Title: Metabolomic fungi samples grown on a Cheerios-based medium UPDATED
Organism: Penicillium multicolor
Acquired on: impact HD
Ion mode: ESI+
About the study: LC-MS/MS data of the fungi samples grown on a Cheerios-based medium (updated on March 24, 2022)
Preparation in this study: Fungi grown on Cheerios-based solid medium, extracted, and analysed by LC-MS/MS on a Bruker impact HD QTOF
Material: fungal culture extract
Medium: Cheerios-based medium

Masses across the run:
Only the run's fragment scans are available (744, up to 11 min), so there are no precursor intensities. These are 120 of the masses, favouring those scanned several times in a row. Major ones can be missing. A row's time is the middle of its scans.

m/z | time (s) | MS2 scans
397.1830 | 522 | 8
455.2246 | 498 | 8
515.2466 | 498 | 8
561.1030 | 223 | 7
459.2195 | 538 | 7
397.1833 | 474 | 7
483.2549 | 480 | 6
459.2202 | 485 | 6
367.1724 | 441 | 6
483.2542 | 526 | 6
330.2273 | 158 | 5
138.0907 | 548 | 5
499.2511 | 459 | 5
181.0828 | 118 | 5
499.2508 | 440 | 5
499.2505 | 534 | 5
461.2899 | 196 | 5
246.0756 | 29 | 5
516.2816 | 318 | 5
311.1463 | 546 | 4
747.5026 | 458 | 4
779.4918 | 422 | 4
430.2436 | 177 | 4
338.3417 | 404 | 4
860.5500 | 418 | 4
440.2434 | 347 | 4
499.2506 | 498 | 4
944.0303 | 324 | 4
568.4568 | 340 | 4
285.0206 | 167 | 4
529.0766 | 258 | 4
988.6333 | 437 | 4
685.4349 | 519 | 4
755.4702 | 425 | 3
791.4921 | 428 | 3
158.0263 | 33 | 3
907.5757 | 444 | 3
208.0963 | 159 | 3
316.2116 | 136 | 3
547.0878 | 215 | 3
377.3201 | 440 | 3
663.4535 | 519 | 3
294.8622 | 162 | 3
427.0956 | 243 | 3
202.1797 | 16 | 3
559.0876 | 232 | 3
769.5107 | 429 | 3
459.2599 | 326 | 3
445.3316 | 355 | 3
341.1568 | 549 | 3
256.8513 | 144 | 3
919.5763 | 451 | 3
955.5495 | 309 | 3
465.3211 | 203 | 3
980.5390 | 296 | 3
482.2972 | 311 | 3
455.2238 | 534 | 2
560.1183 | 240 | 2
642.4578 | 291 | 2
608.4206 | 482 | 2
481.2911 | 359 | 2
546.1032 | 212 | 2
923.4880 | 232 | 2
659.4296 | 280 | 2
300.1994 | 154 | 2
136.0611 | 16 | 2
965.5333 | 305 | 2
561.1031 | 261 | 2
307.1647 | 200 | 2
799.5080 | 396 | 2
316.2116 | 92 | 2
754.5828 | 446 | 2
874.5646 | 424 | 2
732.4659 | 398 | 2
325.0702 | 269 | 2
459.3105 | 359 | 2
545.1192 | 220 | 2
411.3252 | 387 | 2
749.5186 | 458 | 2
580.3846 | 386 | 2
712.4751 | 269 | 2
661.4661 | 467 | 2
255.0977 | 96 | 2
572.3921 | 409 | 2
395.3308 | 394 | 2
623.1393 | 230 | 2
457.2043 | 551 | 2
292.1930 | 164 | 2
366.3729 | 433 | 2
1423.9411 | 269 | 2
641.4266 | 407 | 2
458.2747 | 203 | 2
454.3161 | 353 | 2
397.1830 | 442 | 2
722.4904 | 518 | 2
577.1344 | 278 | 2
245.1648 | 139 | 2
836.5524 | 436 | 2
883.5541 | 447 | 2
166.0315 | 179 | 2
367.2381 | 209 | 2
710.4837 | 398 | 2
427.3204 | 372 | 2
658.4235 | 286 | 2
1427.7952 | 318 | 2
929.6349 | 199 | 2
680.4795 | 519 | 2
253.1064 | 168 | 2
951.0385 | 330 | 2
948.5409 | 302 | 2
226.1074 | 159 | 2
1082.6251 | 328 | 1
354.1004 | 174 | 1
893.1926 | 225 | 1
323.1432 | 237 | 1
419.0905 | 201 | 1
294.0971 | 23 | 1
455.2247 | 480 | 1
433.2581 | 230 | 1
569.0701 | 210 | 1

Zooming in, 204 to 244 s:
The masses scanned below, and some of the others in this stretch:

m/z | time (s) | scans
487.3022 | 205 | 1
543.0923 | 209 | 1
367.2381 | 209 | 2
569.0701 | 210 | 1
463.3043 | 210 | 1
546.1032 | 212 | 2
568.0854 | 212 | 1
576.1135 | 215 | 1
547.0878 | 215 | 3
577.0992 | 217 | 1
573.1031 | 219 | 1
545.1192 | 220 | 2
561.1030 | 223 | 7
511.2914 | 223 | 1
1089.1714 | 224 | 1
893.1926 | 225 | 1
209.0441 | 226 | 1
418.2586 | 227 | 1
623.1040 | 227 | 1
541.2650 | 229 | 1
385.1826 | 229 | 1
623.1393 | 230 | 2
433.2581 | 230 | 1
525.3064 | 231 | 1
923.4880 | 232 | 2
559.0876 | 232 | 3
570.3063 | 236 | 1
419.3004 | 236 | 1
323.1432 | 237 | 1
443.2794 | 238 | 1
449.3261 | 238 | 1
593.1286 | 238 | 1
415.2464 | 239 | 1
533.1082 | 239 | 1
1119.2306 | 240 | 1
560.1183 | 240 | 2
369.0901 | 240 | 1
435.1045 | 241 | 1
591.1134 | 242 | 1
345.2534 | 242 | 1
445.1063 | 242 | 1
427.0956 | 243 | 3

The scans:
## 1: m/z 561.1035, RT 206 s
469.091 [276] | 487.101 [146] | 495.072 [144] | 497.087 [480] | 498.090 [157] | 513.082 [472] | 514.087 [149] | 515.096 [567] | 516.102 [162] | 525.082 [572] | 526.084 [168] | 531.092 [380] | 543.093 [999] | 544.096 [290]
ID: Likely formula C29H20O12 ([M+H]+, ion C29H21O12+).

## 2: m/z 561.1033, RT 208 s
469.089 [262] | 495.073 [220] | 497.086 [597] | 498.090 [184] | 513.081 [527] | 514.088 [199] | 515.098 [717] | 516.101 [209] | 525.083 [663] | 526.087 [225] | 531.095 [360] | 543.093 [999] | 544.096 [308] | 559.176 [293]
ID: Likely formula C29H20O12 ([M+H]+, ion C29H21O12+).

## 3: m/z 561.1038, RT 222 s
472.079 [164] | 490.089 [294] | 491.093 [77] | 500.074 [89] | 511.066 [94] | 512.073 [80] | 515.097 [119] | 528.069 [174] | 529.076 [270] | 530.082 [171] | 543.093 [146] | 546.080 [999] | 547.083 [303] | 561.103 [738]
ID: Likely formula C29H20O12 ([M+H]+, ion C29H21O12+).

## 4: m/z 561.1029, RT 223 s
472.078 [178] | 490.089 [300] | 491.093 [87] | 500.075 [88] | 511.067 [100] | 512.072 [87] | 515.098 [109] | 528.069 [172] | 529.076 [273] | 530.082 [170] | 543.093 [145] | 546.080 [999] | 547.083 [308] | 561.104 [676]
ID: Likely formula C29H20O12 ([M+H]+, ion C29H21O12+).

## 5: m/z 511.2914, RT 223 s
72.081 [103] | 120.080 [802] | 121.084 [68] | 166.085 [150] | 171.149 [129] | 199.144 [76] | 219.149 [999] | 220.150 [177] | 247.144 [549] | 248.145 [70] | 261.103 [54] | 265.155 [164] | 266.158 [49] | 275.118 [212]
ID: Tentatively Bilaid A, CC(C)C(NC(=O)C(N)Cc1ccccc1)C(=O)NC(C(=O)NC(Cc1ccccc1)C(=O)O)C(C)C or a related isomer (C28H38N4O5, [M+H]+).

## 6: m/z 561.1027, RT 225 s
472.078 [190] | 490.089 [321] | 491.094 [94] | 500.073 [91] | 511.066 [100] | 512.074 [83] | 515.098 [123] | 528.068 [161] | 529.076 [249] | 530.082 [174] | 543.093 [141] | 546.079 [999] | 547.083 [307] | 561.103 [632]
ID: Likely formula C29H20O12 ([M+H]+, ion C29H21O12+).

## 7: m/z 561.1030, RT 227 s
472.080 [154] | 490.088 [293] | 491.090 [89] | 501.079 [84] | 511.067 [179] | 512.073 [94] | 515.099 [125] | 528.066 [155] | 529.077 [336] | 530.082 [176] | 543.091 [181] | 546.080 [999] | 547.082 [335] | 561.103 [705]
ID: Ion formula probably C29H21O12+.

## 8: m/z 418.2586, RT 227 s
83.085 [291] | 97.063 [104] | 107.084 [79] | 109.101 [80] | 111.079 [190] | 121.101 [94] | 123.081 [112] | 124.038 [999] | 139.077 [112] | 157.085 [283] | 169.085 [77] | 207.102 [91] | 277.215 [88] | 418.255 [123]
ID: Ion formula probably C24H36NO5+.

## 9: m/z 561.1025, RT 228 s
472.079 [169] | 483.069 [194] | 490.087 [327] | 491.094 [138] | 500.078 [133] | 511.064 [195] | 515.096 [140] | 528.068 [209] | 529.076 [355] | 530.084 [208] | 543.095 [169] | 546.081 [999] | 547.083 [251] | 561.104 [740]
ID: Likely formula C29H20O12 ([M+H]+, ion C29H21O12+).

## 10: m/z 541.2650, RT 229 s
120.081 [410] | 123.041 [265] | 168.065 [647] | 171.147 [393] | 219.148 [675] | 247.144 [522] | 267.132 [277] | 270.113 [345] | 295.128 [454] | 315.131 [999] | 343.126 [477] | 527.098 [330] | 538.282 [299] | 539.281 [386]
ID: Ion formula probably C28H37N4O7+.

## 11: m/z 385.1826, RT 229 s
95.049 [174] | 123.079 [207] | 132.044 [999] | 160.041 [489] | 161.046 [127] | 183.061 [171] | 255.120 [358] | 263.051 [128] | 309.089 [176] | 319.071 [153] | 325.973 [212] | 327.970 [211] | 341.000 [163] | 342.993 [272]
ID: By mass alone: 95.049 C6H7O+.

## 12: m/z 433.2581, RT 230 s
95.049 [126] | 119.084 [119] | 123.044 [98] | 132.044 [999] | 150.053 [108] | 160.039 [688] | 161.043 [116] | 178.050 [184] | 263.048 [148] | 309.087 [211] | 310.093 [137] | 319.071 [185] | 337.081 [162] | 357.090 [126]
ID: By mass alone: 95.049 C6H7O+.

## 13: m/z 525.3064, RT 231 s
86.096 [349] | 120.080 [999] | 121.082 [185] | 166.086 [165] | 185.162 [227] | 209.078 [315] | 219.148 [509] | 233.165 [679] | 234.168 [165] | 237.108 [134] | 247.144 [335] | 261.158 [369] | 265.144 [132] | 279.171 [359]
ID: Ion formula probably C29H41N4O5+.

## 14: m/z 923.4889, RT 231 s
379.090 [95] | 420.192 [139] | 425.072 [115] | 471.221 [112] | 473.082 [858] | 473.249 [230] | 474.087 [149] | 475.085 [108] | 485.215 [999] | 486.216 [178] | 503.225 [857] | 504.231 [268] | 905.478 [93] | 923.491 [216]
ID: Likely CC(O)CCCC=CC=CC(=O)CCCCCCCC(=O)NC(CCC(N)=O)C(=O)NC1C(O)=NCCC(O)=NC(Cc2c[nH]c3ccccc23)C(O)=NC(CO)C(O)=NCC(=O)OC1C (C46H66N8O12, [M+H]+).
Candidates for C46H66N8O12 [M+H]+, with the chance of each:
- CC(O)CCCC=CC=CC(=O)CCCCCCCC(=O)NC(CCC(N)=O)C(=O)NC1C(O)=NCCC(O)=NC(Cc2c[nH]c3ccccc23)C(O)=NC(CO)C(O)=NCC(=O)OC1C: 0.71
- other: 0.29

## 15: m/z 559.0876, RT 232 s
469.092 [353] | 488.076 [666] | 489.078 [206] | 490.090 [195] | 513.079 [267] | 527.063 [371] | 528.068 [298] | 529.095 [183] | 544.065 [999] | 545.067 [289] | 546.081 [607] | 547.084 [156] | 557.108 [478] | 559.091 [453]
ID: Tentative formulas, best first: C25H18F3N4O6S+ 0.12.

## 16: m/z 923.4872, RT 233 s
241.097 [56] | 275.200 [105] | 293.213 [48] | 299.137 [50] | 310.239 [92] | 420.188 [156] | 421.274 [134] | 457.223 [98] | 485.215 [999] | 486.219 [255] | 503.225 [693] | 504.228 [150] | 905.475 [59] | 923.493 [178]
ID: Tentatively CC(O)CCCC=CC=CC(=O)CCCCCCCC(=O)NC(CCC(N)=O)C(=O)NC1C(O)=NCCC(O)=NC(Cc2c[nH]c3ccccc23)C(O)=NC(CO)C(O)=NCC(=O)OC1C (C46H66N8O12, [M+H]+). Class: Peptidomimetics.
Candidates for C46H66N8O12 [M+H]+, with the chance of each:
- CC(O)CCCC=CC=CC(=O)CCCCCCCC(=O)NC(CCC(N)=O)C(=O)NC1C(O)=NCCC(O)=NC(Cc2c[nH]c3ccccc23)C(O)=NC(CO)C(O)=NCC(=O)OC1C: 0.63
- other: 0.37

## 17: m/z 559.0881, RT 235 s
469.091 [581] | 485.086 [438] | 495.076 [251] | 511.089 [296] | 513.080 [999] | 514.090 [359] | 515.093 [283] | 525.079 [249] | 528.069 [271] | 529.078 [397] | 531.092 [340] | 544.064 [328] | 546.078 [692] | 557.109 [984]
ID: Neutral losses: CO to 531.092, CH2O to 529.078, CH2O2 to 513.080, C2H2O3 to 485.086.

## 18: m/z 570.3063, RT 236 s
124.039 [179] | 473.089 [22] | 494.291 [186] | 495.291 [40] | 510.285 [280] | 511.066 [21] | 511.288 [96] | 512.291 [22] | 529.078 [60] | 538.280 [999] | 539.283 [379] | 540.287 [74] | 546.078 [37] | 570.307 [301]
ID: Ion formula probably C33H40N5O4+.
Candidates for C33H39N5O4 [M+H]+, with the chance of each:
- C=CC1=C(C)c2cc3nc(c(C)c4[nH]c(cc5[nH]c(cc1n2)c(C)c5CC)c(C)c4C(=O)O)C(CCNOOC)C3C: 0.19
- other: 0.81

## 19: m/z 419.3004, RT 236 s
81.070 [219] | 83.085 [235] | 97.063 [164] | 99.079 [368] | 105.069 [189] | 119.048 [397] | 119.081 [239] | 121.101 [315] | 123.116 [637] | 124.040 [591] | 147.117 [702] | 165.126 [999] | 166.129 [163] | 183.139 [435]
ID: Tentative formulas, best first: C23H39N4O3+ 0.08. By mass alone: 147.117 C11H15+, 123.116 C9H15+, 119.081 C4H11N2O2+, 105.069 C8H9+, 83.085 C6H11+.

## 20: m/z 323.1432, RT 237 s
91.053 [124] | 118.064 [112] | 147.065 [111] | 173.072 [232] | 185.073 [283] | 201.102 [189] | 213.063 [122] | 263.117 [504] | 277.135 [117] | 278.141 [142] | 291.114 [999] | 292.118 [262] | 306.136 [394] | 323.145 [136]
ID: By mass alone: 91.053 C7H7+.

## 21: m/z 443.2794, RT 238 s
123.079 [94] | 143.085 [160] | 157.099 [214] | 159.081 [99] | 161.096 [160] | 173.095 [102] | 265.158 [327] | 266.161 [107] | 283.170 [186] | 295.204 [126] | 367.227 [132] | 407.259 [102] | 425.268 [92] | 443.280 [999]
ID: Neutral losses: H2O to 425.268, 2 H2O to 407.259. By mass alone: 143.085 C11H11+.

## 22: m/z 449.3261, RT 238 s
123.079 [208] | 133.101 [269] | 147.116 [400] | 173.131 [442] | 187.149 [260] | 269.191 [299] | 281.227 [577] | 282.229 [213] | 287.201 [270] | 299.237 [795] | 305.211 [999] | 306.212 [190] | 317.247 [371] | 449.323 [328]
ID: Likely formula C27H44O5 ([M+H]+, ion C27H45O5+).
Candidates for C27H44O5 [M+H]+, with the chance of each:
- Digitogenin, CC1CCC2(OC1)OC1C(O)C3C4CCC5CC(O)C(O)CC5(C)C4CCC3(C)C1C2C: 0.15
- Agigenin, CC1CCC2(OC1)OC1CC3C4CC(O)C5CC(O)C(O)CC5(C)C4CCC3(C)C1C2C: 0.09
- CC1CCC2(OC1)OC1CC3C4CCC5C(O)C(O)C(O)CC5(C)C4CCC3(C)C1C2C: 0.03
- other: 0.73

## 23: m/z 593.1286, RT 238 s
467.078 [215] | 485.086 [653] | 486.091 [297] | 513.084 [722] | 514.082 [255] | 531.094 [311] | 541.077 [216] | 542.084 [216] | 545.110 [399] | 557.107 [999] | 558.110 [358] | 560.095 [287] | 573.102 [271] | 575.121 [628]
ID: Ion formula probably C30H25O13+.

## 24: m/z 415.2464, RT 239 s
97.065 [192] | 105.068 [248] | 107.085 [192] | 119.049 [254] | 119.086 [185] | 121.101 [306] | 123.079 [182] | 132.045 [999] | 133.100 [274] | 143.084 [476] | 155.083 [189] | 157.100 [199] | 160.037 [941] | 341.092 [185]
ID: Ion formula probably C25H35O5+.

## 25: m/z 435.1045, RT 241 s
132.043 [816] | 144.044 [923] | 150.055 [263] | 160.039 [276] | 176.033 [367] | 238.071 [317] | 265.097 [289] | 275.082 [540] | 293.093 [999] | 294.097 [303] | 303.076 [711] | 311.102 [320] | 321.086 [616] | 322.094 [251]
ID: Likely formula C20H22N2O5S2 ([M+H]+, ion C20H23N2O5S2+).

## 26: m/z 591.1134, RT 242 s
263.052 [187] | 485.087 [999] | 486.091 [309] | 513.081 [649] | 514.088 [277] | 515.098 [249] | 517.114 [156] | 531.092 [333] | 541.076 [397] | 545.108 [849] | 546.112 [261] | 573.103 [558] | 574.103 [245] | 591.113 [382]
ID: Likely formula C30H22O13 ([M+H]+, ion C30H23O13+).

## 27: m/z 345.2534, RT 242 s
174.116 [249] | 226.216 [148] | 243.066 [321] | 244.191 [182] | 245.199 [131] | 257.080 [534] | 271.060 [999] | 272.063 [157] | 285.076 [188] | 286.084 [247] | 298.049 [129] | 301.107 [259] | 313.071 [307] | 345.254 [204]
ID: Ion formula C21H33N2O2+; adduct and structure open. A better scan would help confirm this. Much of the strong signal is not assigned to this ion.

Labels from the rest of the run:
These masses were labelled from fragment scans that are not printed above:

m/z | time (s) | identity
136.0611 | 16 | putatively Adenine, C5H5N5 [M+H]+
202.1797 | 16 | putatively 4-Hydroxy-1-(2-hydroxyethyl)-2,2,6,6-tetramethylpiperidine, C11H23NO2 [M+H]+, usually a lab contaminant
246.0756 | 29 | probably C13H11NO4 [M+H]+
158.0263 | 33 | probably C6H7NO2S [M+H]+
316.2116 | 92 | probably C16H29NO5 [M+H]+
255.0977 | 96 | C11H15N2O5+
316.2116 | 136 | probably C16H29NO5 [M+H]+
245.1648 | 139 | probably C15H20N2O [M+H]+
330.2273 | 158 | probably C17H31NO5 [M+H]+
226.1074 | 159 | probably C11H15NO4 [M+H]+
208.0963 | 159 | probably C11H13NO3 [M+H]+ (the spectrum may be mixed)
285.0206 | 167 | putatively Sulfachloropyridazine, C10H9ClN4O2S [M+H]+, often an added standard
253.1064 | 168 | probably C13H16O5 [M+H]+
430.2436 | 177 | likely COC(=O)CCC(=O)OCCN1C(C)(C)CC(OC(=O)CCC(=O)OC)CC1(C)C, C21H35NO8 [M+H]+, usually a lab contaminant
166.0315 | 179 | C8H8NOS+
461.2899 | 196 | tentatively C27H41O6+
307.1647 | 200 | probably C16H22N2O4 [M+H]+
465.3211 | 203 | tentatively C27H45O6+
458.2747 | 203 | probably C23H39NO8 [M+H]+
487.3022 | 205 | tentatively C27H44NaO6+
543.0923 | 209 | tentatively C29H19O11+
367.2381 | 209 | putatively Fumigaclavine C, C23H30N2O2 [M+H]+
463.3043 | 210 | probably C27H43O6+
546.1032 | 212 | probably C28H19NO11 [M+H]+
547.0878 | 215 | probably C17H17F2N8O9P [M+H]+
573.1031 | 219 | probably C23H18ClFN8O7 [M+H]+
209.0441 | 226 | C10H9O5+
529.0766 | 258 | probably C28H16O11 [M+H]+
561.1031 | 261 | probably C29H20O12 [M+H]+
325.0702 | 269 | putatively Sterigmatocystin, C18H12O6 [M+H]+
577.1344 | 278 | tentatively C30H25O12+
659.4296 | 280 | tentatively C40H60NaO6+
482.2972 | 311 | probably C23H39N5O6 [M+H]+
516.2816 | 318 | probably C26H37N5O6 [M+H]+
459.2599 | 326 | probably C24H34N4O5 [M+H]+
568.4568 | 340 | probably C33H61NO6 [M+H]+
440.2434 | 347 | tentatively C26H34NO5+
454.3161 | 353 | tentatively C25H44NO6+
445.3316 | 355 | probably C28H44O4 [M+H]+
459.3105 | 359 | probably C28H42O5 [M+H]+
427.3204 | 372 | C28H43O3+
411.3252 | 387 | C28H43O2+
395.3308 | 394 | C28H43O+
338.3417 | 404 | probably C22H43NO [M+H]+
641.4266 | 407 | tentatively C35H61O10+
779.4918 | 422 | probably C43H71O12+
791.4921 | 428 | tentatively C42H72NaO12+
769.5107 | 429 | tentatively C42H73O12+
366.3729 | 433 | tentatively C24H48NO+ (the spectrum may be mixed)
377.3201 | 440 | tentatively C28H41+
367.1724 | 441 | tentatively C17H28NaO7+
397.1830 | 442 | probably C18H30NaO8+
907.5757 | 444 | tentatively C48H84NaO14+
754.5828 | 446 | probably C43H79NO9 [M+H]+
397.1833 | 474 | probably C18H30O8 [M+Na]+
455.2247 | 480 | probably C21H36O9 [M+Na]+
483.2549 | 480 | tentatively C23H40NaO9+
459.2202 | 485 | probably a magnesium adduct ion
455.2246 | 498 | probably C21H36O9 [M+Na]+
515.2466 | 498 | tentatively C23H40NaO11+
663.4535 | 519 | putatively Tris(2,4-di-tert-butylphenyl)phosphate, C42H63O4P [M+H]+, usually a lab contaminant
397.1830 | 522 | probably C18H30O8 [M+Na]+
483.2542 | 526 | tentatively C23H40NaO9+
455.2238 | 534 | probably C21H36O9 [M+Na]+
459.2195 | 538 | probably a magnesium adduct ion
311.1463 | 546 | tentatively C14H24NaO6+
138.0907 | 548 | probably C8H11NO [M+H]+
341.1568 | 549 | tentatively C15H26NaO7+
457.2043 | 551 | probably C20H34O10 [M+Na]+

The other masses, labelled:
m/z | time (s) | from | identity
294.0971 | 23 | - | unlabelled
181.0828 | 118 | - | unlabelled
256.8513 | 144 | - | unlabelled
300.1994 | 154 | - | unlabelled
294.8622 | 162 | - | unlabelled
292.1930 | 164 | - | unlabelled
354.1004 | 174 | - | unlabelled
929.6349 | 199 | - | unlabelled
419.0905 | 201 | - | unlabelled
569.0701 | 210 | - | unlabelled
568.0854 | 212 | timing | probably [M+Na]+ of the molecule that gives 546.1032 (C28H19NO11)
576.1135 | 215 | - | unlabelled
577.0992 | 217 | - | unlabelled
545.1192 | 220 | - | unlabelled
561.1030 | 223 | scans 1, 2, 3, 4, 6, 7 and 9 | probably C29H20O12 [M+H]+
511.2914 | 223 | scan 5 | tentatively Bilaid A or an isomer, C28H38N4O5 [M+H]+
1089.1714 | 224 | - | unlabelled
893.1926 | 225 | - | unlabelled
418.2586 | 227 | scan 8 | tentatively C24H36NO5+
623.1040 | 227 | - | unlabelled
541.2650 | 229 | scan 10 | tentatively C28H37N4O7+
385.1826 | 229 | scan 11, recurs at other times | unlabelled (perhaps background, or a peak's tail)
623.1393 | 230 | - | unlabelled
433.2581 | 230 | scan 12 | unlabelled
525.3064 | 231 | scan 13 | tentatively C29H41N4O5+
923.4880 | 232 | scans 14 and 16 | likely CC(O)CCCC=CC=CC(=O)CCCCCCCC(=O)NC(CCC(N)=O)C(=O)NC1C(O)=NCCC(O)=NC(Cc2c[nH]c3ccccc23)C(O)=NC(CO)C(O)=NCC(=O)OC1C, C46H66N8O12 [M+H]+
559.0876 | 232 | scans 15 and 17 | unlabelled
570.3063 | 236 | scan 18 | tentatively C33H40N5O4+
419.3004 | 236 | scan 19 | unlabelled
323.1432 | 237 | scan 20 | unlabelled
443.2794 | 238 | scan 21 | unlabelled
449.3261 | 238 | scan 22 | probably C27H44O5 [M+H]+
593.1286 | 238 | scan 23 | tentatively C30H25O13+
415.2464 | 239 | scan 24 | tentatively C25H35O5+
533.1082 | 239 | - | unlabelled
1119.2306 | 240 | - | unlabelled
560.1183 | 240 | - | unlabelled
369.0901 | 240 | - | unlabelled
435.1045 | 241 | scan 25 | probably C20H22N2O5S2 [M+H]+
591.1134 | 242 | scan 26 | probably C30H22O13 [M+H]+
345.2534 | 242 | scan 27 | probably C21H33N2O2+ (the spectrum may be mixed)
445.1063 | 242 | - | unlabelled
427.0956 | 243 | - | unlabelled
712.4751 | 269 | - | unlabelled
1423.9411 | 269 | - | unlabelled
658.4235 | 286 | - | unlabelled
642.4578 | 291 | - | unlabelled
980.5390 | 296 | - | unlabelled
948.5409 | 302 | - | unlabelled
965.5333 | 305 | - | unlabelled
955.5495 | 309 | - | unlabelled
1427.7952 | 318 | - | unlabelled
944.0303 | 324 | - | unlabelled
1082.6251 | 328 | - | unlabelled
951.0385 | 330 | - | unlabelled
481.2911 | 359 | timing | probably [M+Na]+ of the molecule that gives 459.3105 (C28H42O5)
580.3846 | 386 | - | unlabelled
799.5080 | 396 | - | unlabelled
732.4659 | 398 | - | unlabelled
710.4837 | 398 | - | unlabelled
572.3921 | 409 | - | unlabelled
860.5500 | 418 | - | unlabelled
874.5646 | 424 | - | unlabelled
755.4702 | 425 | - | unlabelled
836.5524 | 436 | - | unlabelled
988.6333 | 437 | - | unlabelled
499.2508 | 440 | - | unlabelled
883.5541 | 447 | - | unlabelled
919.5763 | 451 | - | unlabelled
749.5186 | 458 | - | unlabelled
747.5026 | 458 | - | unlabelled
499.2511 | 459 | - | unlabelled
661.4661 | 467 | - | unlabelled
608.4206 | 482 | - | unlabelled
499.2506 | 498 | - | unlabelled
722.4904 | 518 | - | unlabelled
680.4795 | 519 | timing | probably [M+NH4]+ of the molecule that gives 663.4535 (putatively Tris(2,4-di-tert-butylphenyl)phosphate), usually a lab contaminant
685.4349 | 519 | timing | probably [M+Na]+ of the molecule that gives 663.4535 (putatively Tris(2,4-di-tert-butylphenyl)phosphate), usually a lab contaminant
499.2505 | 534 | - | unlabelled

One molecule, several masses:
- At 212 s, 2 masses probably come from one molecule, C28H19NO11: 546.1032 [M+H]+ and 568.0854 [M+Na]+.
- At 359 s, 2 masses probably come from one molecule, C28H42O5: 459.3105 [M+H]+ and 481.2911 [M+Na]+.
- At 519 s, 3 masses probably come from one molecule, putatively Tris(2,4-di-tert-butylphenyl)phosphate (C42H63O4P), usually a lab contaminant: 663.4535 [M+H]+, 685.4349 [M+Na]+ and 680.4795 [M+NH4]+.